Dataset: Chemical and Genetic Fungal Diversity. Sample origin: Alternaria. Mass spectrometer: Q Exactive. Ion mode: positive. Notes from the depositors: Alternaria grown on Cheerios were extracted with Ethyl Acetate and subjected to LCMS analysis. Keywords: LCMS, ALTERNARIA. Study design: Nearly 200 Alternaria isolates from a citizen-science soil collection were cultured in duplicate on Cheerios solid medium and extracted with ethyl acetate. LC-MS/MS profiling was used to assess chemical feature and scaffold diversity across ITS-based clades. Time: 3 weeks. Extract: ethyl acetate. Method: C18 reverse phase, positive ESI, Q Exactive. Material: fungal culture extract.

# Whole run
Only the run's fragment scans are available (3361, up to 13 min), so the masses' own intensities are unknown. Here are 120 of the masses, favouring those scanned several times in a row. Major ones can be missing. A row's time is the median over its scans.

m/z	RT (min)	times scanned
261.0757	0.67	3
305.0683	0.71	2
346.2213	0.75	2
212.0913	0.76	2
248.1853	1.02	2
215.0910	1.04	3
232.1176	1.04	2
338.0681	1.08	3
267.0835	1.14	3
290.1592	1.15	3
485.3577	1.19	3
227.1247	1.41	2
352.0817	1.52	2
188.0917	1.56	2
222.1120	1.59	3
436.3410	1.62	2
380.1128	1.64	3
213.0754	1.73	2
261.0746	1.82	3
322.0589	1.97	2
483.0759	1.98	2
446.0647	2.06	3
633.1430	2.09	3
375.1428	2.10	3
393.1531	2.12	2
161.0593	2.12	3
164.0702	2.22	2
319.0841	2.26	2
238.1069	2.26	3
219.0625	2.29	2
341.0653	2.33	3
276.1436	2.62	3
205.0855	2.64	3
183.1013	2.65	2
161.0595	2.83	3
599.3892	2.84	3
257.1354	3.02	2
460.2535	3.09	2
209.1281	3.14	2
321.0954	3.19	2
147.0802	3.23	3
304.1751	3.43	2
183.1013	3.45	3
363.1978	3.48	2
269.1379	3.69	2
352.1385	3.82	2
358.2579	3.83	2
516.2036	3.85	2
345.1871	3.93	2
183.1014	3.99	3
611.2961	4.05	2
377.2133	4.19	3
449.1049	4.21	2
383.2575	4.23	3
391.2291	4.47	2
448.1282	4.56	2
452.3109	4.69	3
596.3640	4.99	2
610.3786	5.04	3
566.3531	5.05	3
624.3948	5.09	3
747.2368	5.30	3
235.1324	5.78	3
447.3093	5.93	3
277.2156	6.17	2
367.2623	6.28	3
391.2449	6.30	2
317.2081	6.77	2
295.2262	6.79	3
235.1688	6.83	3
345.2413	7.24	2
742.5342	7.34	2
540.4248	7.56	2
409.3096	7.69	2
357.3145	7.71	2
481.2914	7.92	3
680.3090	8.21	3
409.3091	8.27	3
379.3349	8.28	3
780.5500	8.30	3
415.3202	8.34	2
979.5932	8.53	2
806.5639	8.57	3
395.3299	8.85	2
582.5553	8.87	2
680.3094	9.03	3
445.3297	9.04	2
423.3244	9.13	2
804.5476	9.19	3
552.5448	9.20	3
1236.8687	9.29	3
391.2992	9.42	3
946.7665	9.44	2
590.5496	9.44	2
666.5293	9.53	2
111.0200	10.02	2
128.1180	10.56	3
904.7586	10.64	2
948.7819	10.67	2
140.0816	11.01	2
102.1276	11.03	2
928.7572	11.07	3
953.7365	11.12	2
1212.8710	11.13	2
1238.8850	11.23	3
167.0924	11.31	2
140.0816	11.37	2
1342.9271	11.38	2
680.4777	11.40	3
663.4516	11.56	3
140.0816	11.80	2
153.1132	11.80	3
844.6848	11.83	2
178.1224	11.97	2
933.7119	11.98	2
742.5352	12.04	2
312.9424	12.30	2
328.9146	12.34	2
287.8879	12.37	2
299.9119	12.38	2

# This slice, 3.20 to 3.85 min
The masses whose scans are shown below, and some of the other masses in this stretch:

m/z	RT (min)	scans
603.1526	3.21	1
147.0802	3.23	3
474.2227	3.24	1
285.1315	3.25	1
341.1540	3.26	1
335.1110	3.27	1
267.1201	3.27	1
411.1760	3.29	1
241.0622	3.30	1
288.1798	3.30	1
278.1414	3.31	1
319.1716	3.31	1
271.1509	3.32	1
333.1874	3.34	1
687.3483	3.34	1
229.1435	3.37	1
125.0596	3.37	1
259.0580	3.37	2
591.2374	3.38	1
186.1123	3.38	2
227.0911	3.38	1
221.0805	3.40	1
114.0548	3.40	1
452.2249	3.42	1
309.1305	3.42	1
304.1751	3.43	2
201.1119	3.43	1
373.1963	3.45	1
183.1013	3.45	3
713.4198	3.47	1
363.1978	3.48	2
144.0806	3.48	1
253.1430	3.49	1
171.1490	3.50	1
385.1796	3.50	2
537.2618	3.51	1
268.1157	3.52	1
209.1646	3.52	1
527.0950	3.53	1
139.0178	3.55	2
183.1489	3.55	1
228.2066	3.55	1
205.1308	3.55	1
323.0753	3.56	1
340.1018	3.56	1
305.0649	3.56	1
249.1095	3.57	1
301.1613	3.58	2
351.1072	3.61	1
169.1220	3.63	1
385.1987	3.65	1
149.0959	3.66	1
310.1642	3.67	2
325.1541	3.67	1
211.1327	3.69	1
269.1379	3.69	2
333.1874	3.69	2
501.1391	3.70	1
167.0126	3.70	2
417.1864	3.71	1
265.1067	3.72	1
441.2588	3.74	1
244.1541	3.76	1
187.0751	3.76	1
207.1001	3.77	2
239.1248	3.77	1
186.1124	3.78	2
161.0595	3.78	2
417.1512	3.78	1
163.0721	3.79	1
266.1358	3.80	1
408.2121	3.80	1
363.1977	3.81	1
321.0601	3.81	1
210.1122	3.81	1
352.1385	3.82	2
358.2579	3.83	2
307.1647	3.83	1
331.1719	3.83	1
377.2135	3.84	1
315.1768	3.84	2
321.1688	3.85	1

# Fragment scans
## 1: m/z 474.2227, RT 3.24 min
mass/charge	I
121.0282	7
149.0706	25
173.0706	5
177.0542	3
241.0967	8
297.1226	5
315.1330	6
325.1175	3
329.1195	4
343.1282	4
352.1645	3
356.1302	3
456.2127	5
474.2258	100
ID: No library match. Candidate ion formulas, none certain: C24H32N3O7+, score 0.83. Top candidate: [M+H]+ of C24H31N3O7. Assuming C24H32N3O7+: peaks explained: 456.2127 C24H30N3O6+, 352.1645 C20H22N3O3+, 343.1282 C18H19N2O5+, 325.1175 C18H17N2O4+, 315.1330 C17H19N2O4+, 297.1226 C17H17N2O3+, 241.0967 C14H13N2O2+, 177.0542 C10H9O3+, 173.0706 C10H9N2O+, 149.0706 C8H9N2O+, 121.0282 C7H5O2+. Neutral losses: H2O to 456.2127.

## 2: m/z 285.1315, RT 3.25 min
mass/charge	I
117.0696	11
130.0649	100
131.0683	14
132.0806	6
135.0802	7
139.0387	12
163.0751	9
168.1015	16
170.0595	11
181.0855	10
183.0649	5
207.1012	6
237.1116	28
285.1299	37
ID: Best ion formula, uncertain: C14H21O6+. A better scan would help confirm this. Some main peaks are unassigned, so the spectrum may be mixed.

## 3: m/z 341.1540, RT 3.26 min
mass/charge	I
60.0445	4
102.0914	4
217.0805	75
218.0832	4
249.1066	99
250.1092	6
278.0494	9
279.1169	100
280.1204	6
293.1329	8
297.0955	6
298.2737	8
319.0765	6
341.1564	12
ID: C11H22N6NaO5+; most likely C11H22N6O5 as [M+Na]+. No structure assigned.
Structure candidates for C11H22N6O5 [M+Na]+, most likely first:
COCNc1nc(N(CO)COC)nc(N(CO)COC)n1 (0.20)
COCN(CO)c1nc(NCO)nc(N(COC)COC)n1 (0.17)
other (0.63)
Peaks:
341.1564 = C11H22N6NaO5+ precursor
293.1329 = C10H18N6NaO3+ (loss of CH4O2)
279.1169 = C9H16N6NaO3+ (loss of C2H6O2)
249.1066 = C8H14N6NaO2+ (loss of C3H8O3)
217.0805 = C6H11N5O4+•
102.0914 = C5H12NO+
60.0445 = C2H6NO+

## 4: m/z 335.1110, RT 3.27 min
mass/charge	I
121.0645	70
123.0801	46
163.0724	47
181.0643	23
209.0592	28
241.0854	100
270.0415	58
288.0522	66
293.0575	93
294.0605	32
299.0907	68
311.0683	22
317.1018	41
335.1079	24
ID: C17H19O7+; most likely C17H18O7 as [M+H]+. No structure assigned. A better scan would help confirm this.
Peaks:
335.1079 = C17H19O7+ precursor
317.1018 = C17H17O6+ (loss of H2O)
299.0907 = C17H15O5+ (loss of 2 H2O)
241.0854 = C15H13O3+ (loss of C2H6O4)
209.0592 = C14H9O2+
181.0643 = C13H9O+
123.0801 = C8H11O+
121.0645 = C8H9O+

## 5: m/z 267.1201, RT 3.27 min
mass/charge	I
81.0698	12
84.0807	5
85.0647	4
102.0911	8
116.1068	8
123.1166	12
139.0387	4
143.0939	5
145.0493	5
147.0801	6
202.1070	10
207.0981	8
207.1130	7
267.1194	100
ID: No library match. No formula scored well. Neutral losses: C2H4O2 to 207.0981. Small ions: 145.0493 C6H9O4+, 123.1166 C9H15+, 116.1068 C6H14NO+, 102.0911 C5H12NO+, 85.0647 C5H9O+, 84.0807 C5H10N+, 81.0698 C6H9+.

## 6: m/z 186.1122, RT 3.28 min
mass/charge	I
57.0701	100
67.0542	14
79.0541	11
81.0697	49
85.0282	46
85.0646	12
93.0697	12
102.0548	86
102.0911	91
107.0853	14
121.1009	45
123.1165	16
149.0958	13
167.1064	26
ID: C9H16NO3+; most likely C9H15NO3 as [M+H]+. No structure assigned.
Structure candidates for C9H15NO3 [M+H]+, most likely first:
CC(=O)CC(=O)NC(=O)CC(C)C (in silico) (0.07)
2-methyl-N-(3-oxobutanoyl)butanamide, CCC(C)C(=O)NC(=O)CC(C)=O (0.06)
N-(3-oxobutanoyl)pentanamide, CCCCC(=O)NC(=O)CC(C)=O (0.04)
other (0.83)
Peaks:
107.0853 = C8H11+ (loss of CH5NO3)
102.0911 = C5H12NO+ (loss of C4H4O2)
102.0548 = C4H8NO2+ (loss of C5H8O)
93.0697 = C7H9+ (loss of C2H7NO3)
85.0646 = C5H9O+
85.0282 = C4H5O2+
81.0697 = C6H9+
79.0541 = C6H7+
67.0542 = C5H7+
57.0701 = C4H9+

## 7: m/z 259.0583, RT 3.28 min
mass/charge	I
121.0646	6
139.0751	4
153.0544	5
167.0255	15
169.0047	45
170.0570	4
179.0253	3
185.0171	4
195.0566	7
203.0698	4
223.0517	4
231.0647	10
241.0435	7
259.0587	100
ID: Best ion formula, uncertain: C14H11O5+. A better scan would help confirm this.

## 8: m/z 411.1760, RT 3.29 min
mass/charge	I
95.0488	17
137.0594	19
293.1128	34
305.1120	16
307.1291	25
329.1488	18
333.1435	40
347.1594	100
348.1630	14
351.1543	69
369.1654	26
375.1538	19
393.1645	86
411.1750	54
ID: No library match. Candidate ion formulas, none certain: C19H27N2O8+, score 0.67. Top candidate: [M+H]+ of C19H26N2O8. Assuming C19H27N2O8+: fragment formulas: 393.1645 C19H25N2O7+, 375.1538 C19H23N2O6+, 369.1654 C17H25N2O7+, 351.1543 C17H23N2O6+, 347.1594 C18H23N2O5+, 333.1435 C17H21N2O5+, 329.1488 C18H21N2O4+, 307.1291 C15H19N2O5+, 305.1120 C15H17N2O5+, 293.1128 C14H17N2O5+, 137.0594 C8H9O2+, 95.0488 C6H7O+. Neutral losses: H2O to 393.1645, C2H2O to 369.1654, C2H4O2 to 351.1543, CH2O2 + H2O to 347.1594.

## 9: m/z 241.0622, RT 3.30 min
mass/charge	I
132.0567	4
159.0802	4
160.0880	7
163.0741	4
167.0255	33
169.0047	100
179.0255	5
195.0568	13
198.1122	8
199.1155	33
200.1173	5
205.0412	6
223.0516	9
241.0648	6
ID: Ion formula C12H14ClO3+; adduct and structure open.
Peaks:
241.0648 = C12H14ClO3+ precursor
223.0516 = C12H12ClO2+ (loss of H2O)
205.0412 = C12H10ClO+ (loss of 2 H2O)
195.0568 = C11H12ClO+ (loss of CH2O2)
179.0255 = C10H8ClO+ (loss of C2H6O2)
169.0047 = C8H6ClO2+ (loss of C4H8O)
167.0255 = C9H8ClO+ (loss of C3H6O2)
163.0741 = C10H11O2+ (loss of C2H3ClO)
159.0802 = C11H11O+ (loss of CH3ClO2)

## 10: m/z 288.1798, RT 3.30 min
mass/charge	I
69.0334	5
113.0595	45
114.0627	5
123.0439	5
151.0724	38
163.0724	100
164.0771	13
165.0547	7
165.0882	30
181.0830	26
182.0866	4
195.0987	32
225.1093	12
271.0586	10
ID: Ion formula C14H26NO5+; adduct and structure open. A better scan would help confirm this. Some main peaks are unassigned, so the spectrum may be mixed.

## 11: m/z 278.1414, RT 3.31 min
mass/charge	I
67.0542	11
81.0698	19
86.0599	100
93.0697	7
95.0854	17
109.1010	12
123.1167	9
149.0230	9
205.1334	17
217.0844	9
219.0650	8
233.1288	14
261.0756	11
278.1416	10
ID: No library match. Candidate ion formulas, none certain: C12H24NO4S+, score 0.14. Small ions: 123.1167 C9H15+, 109.1010 C8H13+, 95.0854 C7H11+, 93.0697 C7H9+, 86.0599 C4H8NO+, 81.0698 C6H9+, 67.0542 C5H7+.

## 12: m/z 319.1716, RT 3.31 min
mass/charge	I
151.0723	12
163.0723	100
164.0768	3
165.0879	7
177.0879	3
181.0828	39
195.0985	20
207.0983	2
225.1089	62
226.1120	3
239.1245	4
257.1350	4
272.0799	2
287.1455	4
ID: Elutes with scan 3, and the two masses fit one molecule, C11H22N6O5, as [M+Na]+ there and [M+H]+ here. Tentatively COCN(CO)c1nc(NCO)nc(N(COC)COC)n1 or a related isomer (C11H22N6O5, [M+H]+).
Structure candidates for C11H22N6O5 [M+H]+, most likely first:
COCN(CO)c1nc(NCO)nc(N(COC)COC)n1 (0.30)
COCNc1nc(N(CO)COC)nc(N(CO)COC)n1 (0.24)
other (0.46)
Peaks:
257.1350 = C9H17N6O3+ (loss of C2H6O2)
239.1245 = C9H15N6O2+
225.1089 = C8H13N6O2+
165.0879 = C6H9N6+
163.0723 = C6H7N6+

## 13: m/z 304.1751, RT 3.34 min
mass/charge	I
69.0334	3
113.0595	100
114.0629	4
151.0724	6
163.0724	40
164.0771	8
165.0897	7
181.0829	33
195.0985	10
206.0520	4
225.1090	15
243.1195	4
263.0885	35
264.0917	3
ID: Tentatively C=C(C)C(=O)OCCOCCOCCOC(=O)C(=C)C (C14H22O6, [M+NH4]+). Some main peaks are unassigned, so the spectrum may be mixed.

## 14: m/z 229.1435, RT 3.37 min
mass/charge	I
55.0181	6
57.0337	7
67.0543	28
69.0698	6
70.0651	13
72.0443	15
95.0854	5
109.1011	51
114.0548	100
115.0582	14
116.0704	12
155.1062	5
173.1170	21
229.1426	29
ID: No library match. No formula scored well. Small ions: 173.1170 C9H17O3+, 109.1011 C8H13+, 95.0854 C7H11+, 70.0651 C4H8N+, 69.0698 C5H9+, 67.0543 C5H7+, 57.0337 C3H5O+, 55.0181 C3H3O+.

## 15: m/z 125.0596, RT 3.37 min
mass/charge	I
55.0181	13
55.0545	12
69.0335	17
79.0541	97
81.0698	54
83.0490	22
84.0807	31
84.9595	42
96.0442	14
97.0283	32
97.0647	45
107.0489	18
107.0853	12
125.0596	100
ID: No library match. No formula scored well. Neutral losses: CO to 97.0647, C2H4 to 97.0283, CO2 to 81.0698, CH2O2 to 79.0541. Small ions: 107.0489 C7H7O+, 97.0647 C6H9O+, 97.0283 C5H5O2+, 96.0442 C5H6NO+, 83.0490 C5H7O+, 81.0698 C6H9+, 79.0541 C6H7+, 69.0335 C4H5O+, 55.0545 C4H7+, 55.0181 C3H3O+.

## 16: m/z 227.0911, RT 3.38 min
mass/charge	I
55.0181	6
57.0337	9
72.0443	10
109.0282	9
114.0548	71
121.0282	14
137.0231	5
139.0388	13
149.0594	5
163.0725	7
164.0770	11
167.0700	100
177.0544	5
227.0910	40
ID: C11H15O5+; most likely C11H14O5 as [M+H]+. No structure assigned. A better scan would help confirm this.
Structure candidates for C11H14O5 [M+H]+, most likely first:
Sarracenin, COC(=O)C1=COC2OC3CC1C2C(C)O3 (0.18)
COC(=O)C1=COC2OC3OC(C)CC2C13 (0.05)
(2'-oxodelitpyrone A, CCC(=O)C(O)c1c(OC)cc(=O)oc1C (0.03)
other (0.74)
Peaks:
227.0910 = C11H15O5+ precursor
177.0544 = C10H9O3+
167.0700 = C9H11O3+ (loss of C2H4O2)
149.0594 = C9H9O2+ (loss of C2H6O3)
139.0388 = C7H7O3+ (loss of C4H8O2)
137.0231 = C7H5O3+ (loss of C4H10O2)
121.0282 = C7H5O2+
109.0282 = C6H5O2+
57.0337 = C3H5O+
55.0181 = C3H3O+

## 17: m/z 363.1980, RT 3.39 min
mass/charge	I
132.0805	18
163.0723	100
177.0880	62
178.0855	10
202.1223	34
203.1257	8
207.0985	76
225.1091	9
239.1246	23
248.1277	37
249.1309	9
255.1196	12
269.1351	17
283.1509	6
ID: C13H27N6O6+; most likely C13H26N6O6 as [M+H]+. No structure assigned. Class: Organonitrogen compounds.
Structure candidates for C13H26N6O6 [M+H]+, most likely first:
COCN(CO)c1nc(N(CO)COC)nc(N(COC)COC)n1 (0.46)
COCN(COC)c1nc(N(CO)CO)nc(N(COC)COC)n1 (0.23)
other (0.31)
Peaks:
283.1509 = C11H19N6O3+
269.1351 = C10H17N6O3+
178.0855 = C10H12NO2+
177.0880 = C7H9N6+
163.0723 = C6H7N6+
132.0805 = C9H10N+

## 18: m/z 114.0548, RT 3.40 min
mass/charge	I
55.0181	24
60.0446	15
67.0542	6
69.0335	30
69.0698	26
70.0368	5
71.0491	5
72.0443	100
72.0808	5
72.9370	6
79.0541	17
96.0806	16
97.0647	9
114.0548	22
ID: Ion formula C5H8NO2+; adduct and structure open.
Structure candidates, most likely first:
N-formyl-N-methylprop-2-enamide, C=CC(=O)N(C)C=O as [M+H]+ (0.06)
N-Acetyl-beta-alanine, CC(=O)NCCC(=O)O as [M+H-H2O]+ (0.05)
N-ethenyl-N-formylacetamide, C=CN(C=O)C(C)=O as [M+H]+ (0.03)
Glutarimide, O=C1CCCC(=O)N1 as [M+H]+ (0.03)
other (0.83)
Peaks:
114.0548 = C5H8NO2+ precursor
72.0443 = C3H6NO+ (loss of C2H2O)
71.0491 = C4H7O+ (loss of HNCO)
69.0335 = C4H5O+ (loss of CH3NO)
60.0446 = C2H6NO+ (loss of C3H2O)
55.0181 = C3H3O+ (loss of C2H5NO)

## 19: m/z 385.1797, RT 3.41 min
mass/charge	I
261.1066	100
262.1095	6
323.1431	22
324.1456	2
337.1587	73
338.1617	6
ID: Appears at about the same time as scan 17, and the two masses fit one molecule, C13H26N6O6, as [M+H]+ there and [M+Na]+ here. So this ion is probably C13H26N6NaO6+.
Structure candidates for C13H26N6O6 [M+Na]+, most likely first:
COCN(COC)c1nc(N(CO)CO)nc(N(COC)COC)n1 (0.32)
COCN(CO)c1nc(N(CO)COC)nc(N(COC)COC)n1 (0.12)
other (0.56)
Peaks:
337.1587 = C12H22N6NaO4+ (loss of CH4O2)
323.1431 = C11H20N6NaO4+ (loss of C2H6O2)
261.1066 = C8H15N5O5+•

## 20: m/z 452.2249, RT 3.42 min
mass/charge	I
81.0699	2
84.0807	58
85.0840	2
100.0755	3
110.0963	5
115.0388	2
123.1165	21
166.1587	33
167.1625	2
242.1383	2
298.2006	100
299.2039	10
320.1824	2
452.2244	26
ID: Tentatively COC(=O)CCC(=O)OCCN1C(C)(C)CC(OC(=O)CCC(=O)OC)CC1(C)C (C21H35NO8, [M+Na]+).
Structure candidates for C21H35NO8 [M+Na]+, most likely first:
COC(=O)CCC(=O)OCCN1C(C)(C)CC(OC(=O)CCC(=O)OC)CC1(C)C (0.52)
other (0.48)
Peaks:
452.2244 = C21H35NNaO8+ precursor
298.2006 = C16H28NO4+
166.1587 = C11H20N+
123.1165 = C9H15+
110.0963 = C7H12N+
84.0807 = C5H10N+

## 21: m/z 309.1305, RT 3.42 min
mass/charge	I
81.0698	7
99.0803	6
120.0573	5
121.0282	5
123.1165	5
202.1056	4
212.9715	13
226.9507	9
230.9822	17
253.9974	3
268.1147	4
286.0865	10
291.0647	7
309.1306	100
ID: Best ion formula, uncertain: C14H22NaO6+. This ion alone may not settle the call.

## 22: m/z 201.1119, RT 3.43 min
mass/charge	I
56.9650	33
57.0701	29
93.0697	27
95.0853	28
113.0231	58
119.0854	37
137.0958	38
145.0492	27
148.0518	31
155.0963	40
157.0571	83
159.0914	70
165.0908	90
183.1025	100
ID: C10H17O4+; most likely C10H16O4 as [M+H]+. No structure assigned.

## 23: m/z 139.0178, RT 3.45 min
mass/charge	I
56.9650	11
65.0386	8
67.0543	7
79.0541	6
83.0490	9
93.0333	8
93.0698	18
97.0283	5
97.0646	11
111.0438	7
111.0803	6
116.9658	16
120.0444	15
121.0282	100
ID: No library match. No formula scored well. Small ions: 65.0386 C5H5+.

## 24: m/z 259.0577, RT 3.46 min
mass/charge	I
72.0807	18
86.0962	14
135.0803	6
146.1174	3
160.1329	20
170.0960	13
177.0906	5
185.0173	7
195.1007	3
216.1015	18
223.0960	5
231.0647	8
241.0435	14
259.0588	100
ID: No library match. No formula scored well. Small ions: 135.0803 C9H11O+, 72.0807 C4H10N+.

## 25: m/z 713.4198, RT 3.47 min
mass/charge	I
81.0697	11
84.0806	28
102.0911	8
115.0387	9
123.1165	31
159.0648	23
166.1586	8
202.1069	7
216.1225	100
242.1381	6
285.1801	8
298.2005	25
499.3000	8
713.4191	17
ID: Best ion formula, uncertain: C36H61N2O12+.
Peaks:
713.4191 = C36H61N2O12+ precursor
499.3000 = C25H43N2O8+
298.2005 = C16H28NO4+
285.1801 = C14H25N2O4+
242.1381 = C12H20NO4+
216.1225 = C10H18NO4+
202.1069 = C9H16NO4+
166.1586 = C11H20N+
159.0648 = C7H11O4+
123.1165 = C9H15+
115.0387 = C5H7O3+
102.0911 = C5H12NO+
84.0806 = C5H10N+
81.0697 = C6H9+

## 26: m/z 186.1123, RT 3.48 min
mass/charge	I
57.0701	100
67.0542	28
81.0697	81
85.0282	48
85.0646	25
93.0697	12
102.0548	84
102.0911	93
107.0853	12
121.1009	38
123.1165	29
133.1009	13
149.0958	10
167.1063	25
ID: C9H16NO3+; most likely C9H15NO3 as [M+H]+. No structure assigned.
Structure candidates for C9H15NO3 [M+H]+, most likely first:
CC(=O)CC(=O)NC(=O)CC(C)C (in silico) (0.07)
2-methyl-N-(3-oxobutanoyl)butanamide, CCC(C)C(=O)NC(=O)CC(C)=O (0.06)
N-(3-oxobutanoyl)pentanamide, CCCCC(=O)NC(=O)CC(C)=O (0.04)
other (0.83)
Peaks:
107.0853 = C8H11+ (loss of CH5NO3)
102.0911 = C5H12NO+ (loss of C4H4O2)
102.0548 = C4H8NO2+ (loss of C5H8O)
93.0697 = C7H9+ (loss of C2H7NO3)
85.0646 = C5H9O+
85.0282 = C4H5O2+
81.0697 = C6H9+
67.0542 = C5H7+
57.0701 = C4H9+

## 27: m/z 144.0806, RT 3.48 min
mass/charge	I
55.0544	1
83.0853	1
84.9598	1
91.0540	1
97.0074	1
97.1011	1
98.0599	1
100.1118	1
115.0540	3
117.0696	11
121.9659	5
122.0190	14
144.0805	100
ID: Best ion formula, uncertain: C10H10N+.

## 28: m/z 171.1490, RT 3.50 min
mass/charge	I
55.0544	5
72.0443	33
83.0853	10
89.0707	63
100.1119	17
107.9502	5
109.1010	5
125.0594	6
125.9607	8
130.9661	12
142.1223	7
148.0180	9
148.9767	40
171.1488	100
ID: C9H19N2O+; most likely C9H18N2O as [M+H]+. No structure assigned.
Peaks:
171.1488 = C9H19N2O+ precursor
142.1223 = C8H16NO+ (loss of CH3N)
109.1010 = C8H13+ (loss of CH6N2O)
100.1119 = C6H14N+ (loss of C3H5NO)
89.0707 = C3H9N2O+ (loss of C6H10)
83.0853 = C6H11+ (loss of C3H8N2O)
72.0443 = C3H6NO+ (loss of C6H13N)
55.0544 = C4H7+

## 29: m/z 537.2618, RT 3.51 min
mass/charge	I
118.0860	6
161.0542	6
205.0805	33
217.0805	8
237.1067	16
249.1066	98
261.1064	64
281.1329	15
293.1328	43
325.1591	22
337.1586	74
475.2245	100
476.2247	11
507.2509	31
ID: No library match. No formula scored well. Neutral losses: CH2O to 507.2509. Small ions: 118.0860 C5H12NO2+.

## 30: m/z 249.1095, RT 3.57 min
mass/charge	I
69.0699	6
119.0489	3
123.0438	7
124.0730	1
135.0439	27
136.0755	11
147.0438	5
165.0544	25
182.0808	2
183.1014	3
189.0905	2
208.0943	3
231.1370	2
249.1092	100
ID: Ion formula C12H18NaO4+; adduct and structure open. This ion alone may not settle the call.
Peaks:
249.1092 = C12H18NaO4+ precursor
189.0905 = C12H13O2+
183.1014 = C10H15O3+ (loss of C2H3NaO)
165.0544 = C9H9O3+
147.0438 = C9H7O2+
135.0439 = C8H7O2+
123.0438 = C7H7O2+
119.0489 = C8H7O+
69.0699 = C5H9+

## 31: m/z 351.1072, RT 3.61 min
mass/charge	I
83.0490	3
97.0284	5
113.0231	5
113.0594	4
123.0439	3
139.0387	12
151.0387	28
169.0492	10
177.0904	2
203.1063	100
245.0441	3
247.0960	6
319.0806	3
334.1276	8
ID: C17H19O8+; most likely C17H18O8 as [M+H]+. No structure assigned.
Peaks:
247.0960 = C14H15O4+
203.1063 = C13H15O2+
169.0492 = C8H9O4+
151.0387 = C8H7O3+
139.0387 = C7H7O3+
113.0231 = C5H5O3+
97.0284 = C5H5O2+

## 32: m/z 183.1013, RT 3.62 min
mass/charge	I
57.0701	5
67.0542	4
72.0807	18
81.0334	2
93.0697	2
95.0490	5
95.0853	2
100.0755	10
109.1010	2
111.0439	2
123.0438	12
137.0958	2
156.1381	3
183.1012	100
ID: Ion formula C10H15O3+; adduct and structure open.
Peaks:
183.1012 = C10H15O3+ precursor
137.0958 = C9H13O+ (loss of CH2O2)
123.0438 = C7H7O2+ (loss of C3H8O)
111.0439 = C6H7O2+ (loss of C4H8O)
109.1010 = C8H13+ (loss of C2H2O3)
95.0853 = C7H11+ (loss of C3H4O3)
95.0490 = C6H7O+ (loss of C4H8O2)
93.0697 = C7H9+ (loss of C3H6O3)
81.0334 = C5H5O+
67.0542 = C5H7+
57.0701 = C4H9+

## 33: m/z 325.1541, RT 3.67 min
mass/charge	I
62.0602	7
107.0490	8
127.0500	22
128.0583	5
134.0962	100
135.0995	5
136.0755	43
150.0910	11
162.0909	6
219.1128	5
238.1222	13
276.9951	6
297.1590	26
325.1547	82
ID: C19H21N2O3+; most likely C19H20N2O3 as [M+H]+. No structure assigned. Class: Carboxylic acids and derivatives.
Structure candidates for C19H20N2O3 [M+H]+, most likely first:
Cyclo(Phenylalanyl-N-methyltyrosyl), CN1C(=O)C(Cc2ccccc2)NC(=O)C1Cc1ccc(O)cc1 (0.07)
CN1C(=O)C(Cc2ccc(O)cc2)NC(=O)C1Cc1ccccc1 (in silico) (0.03)
other (0.90)
Peaks:
325.1547 = C19H21N2O3+ precursor
297.1590 = C18H21N2O2+ (loss of CO)
238.1222 = C16H16NO+ (loss of C3H5NO2)
219.1128 = C12H15N2O2+
162.0909 = C10H12NO+
150.0910 = C9H12NO+
136.0755 = C8H10NO+
134.0962 = C9H12N+
127.0500 = C5H7N2O2+
107.0490 = C7H7O+
62.0602 = C2H8NO+

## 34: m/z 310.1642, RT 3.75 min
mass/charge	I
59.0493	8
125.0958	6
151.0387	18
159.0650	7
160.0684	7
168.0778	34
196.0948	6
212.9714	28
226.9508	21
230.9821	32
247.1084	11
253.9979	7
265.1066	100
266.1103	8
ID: C16H24NO5+; most likely C16H20O5 as [M+NH4]+. No structure assigned.
Peaks:
265.1066 = C14H17O5+ (loss of C2H7N)
168.0778 = C9H12O3+•
159.0650 = C7H11O4+
151.0387 = C8H7O3+
125.0958 = C8H13O+
59.0493 = C3H7O+

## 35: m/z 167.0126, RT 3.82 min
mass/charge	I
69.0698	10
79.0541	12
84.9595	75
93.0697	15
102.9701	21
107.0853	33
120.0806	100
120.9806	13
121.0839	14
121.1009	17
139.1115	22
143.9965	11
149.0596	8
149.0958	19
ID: Likely inorganic or metal-containing ion. A better scan would help confirm this.

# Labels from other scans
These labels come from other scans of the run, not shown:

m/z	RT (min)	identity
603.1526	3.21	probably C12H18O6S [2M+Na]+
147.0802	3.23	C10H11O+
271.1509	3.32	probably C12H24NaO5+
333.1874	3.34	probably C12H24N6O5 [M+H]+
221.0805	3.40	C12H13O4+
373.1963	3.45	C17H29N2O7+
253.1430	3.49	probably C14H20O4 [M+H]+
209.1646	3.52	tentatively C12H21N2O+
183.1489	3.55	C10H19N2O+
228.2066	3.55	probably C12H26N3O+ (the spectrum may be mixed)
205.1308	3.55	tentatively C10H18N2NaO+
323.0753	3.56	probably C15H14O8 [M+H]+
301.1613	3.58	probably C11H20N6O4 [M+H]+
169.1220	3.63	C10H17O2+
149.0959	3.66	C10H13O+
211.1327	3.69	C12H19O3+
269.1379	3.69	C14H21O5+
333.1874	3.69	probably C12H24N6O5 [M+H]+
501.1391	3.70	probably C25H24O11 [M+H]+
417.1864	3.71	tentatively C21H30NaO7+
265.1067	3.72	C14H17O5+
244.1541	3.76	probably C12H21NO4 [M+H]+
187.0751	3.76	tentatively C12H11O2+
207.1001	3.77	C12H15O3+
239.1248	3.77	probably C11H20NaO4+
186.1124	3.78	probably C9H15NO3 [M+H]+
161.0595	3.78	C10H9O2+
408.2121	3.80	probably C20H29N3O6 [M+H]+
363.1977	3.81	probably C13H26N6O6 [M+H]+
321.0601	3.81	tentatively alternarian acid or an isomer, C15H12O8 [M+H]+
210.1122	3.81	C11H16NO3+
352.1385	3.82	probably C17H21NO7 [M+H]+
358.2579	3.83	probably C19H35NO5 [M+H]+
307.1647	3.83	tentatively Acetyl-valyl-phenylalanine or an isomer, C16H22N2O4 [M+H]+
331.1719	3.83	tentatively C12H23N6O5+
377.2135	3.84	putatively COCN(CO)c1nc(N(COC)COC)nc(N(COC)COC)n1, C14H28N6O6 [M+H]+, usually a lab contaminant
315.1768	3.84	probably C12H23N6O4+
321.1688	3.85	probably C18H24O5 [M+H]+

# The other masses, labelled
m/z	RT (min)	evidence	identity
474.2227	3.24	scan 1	not assigned
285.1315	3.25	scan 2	tentatively C14H21O6+ (the spectrum may be mixed)
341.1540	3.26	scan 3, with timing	probably [M+Na]+ of the molecule that gives 319.1716 (tentatively COCN(CO)c1nc(NCO)nc(N(COC)COC)n1 or an isomer), usually a lab contaminant
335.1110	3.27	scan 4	probably C17H18O7 [M+H]+
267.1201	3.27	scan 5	not assigned
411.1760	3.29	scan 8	not assigned
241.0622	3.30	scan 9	C12H14ClO3+
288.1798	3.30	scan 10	probably C14H26NO5+ (the spectrum may be mixed)
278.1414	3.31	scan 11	not assigned
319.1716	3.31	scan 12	tentatively COCN(CO)c1nc(NCO)nc(N(COC)COC)n1 or an isomer, C11H22N6O5 [M+H]+, usually a lab contaminant
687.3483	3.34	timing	probably [2M+Na]+ of the molecule that gives 333.1874 (C12H24N6O5)
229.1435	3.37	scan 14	not assigned
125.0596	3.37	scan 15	not assigned
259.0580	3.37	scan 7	tentatively C14H11O5+
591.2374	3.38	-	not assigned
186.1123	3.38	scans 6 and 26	probably C9H15NO3 [M+H]+
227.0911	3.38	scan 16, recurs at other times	probably C11H14O5 [M+H]+ (perhaps background, or a peak's tail)
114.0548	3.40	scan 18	C5H8NO2+
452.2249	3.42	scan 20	tentatively COC(=O)CCC(=O)OCCN1C(C)(C)CC(OC(=O)CCC(=O)OC)CC1(C)C, C21H35NO8 [M+Na]+, usually a lab contaminant
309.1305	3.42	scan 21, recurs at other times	tentatively C14H22NaO6+ (perhaps background, or a peak's tail)
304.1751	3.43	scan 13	tentatively C=C(C)C(=O)OCCOCCOCCOC(=O)C(=C)C, C14H22O6 [M+NH4]+ (the spectrum may be mixed), usually a lab contaminant
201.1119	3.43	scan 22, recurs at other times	probably C10H16O4 [M+H]+ (perhaps background, or a peak's tail)
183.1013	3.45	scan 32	C10H15O3+
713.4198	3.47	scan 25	tentatively C36H61N2O12+
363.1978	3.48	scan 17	probably C13H26N6O6 [M+H]+
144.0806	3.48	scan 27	tentatively C10H10N+
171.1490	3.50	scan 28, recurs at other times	probably C9H18N2O [M+H]+ (perhaps background, or a peak's tail)
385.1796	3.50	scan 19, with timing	probably [M+Na]+ of the molecule that gives 363.1978 (C13H26N6O6)
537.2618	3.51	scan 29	not assigned
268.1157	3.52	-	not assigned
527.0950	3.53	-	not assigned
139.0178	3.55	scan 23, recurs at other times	not assigned (perhaps background, or a peak's tail)
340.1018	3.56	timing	probably [M+NH4]+ of the molecule that gives 323.0753 (C15H14O8)
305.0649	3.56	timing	probably [M+H-H2O]+ of the molecule that gives 323.0753 (C15H14O8)
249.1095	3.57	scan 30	probably C12H18NaO4+
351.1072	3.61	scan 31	probably C17H18O8 [M+H]+
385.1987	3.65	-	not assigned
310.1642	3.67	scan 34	probably C16H20O5 [M+NH4]+
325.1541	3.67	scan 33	probably C19H20N2O3 [M+H]+
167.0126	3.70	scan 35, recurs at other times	probably an inorganic or metal-containing ion (perhaps background, or a peak's tail)
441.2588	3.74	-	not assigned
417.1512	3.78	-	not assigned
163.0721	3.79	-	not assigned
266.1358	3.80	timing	probably [M+Na]+ of the molecule that gives 244.1541 (C12H21NO4)

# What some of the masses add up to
- At 3.31 min, 2 masses probably come from one molecule, tentatively COCN(CO)c1nc(NCO)nc(N(COC)COC)n1 or an isomer (C11H22N6O5), usually a lab contaminant: 319.1716 [M+H]+ and 341.1540 [M+Na]+.
- At 3.34 min, 2 masses probably come from one molecule, C12H24N6O5: 333.1874 [M+H]+ and 687.3483 [2M+Na]+.
- At 3.48 min, 2 masses probably come from one molecule, C13H26N6O6: 363.1978 [M+H]+ and 385.1796 [M+Na]+.
- At 3.56 min, 3 masses probably come from one molecule, C15H14O8: 323.0753 [M+H]+, 340.1018 [M+NH4]+ and 305.0649 [M+H-H2O]+.
- At 3.76 min, 2 masses probably come from one molecule, C12H21NO4: 244.1541 [M+H]+ and 266.1358 [M+Na]+.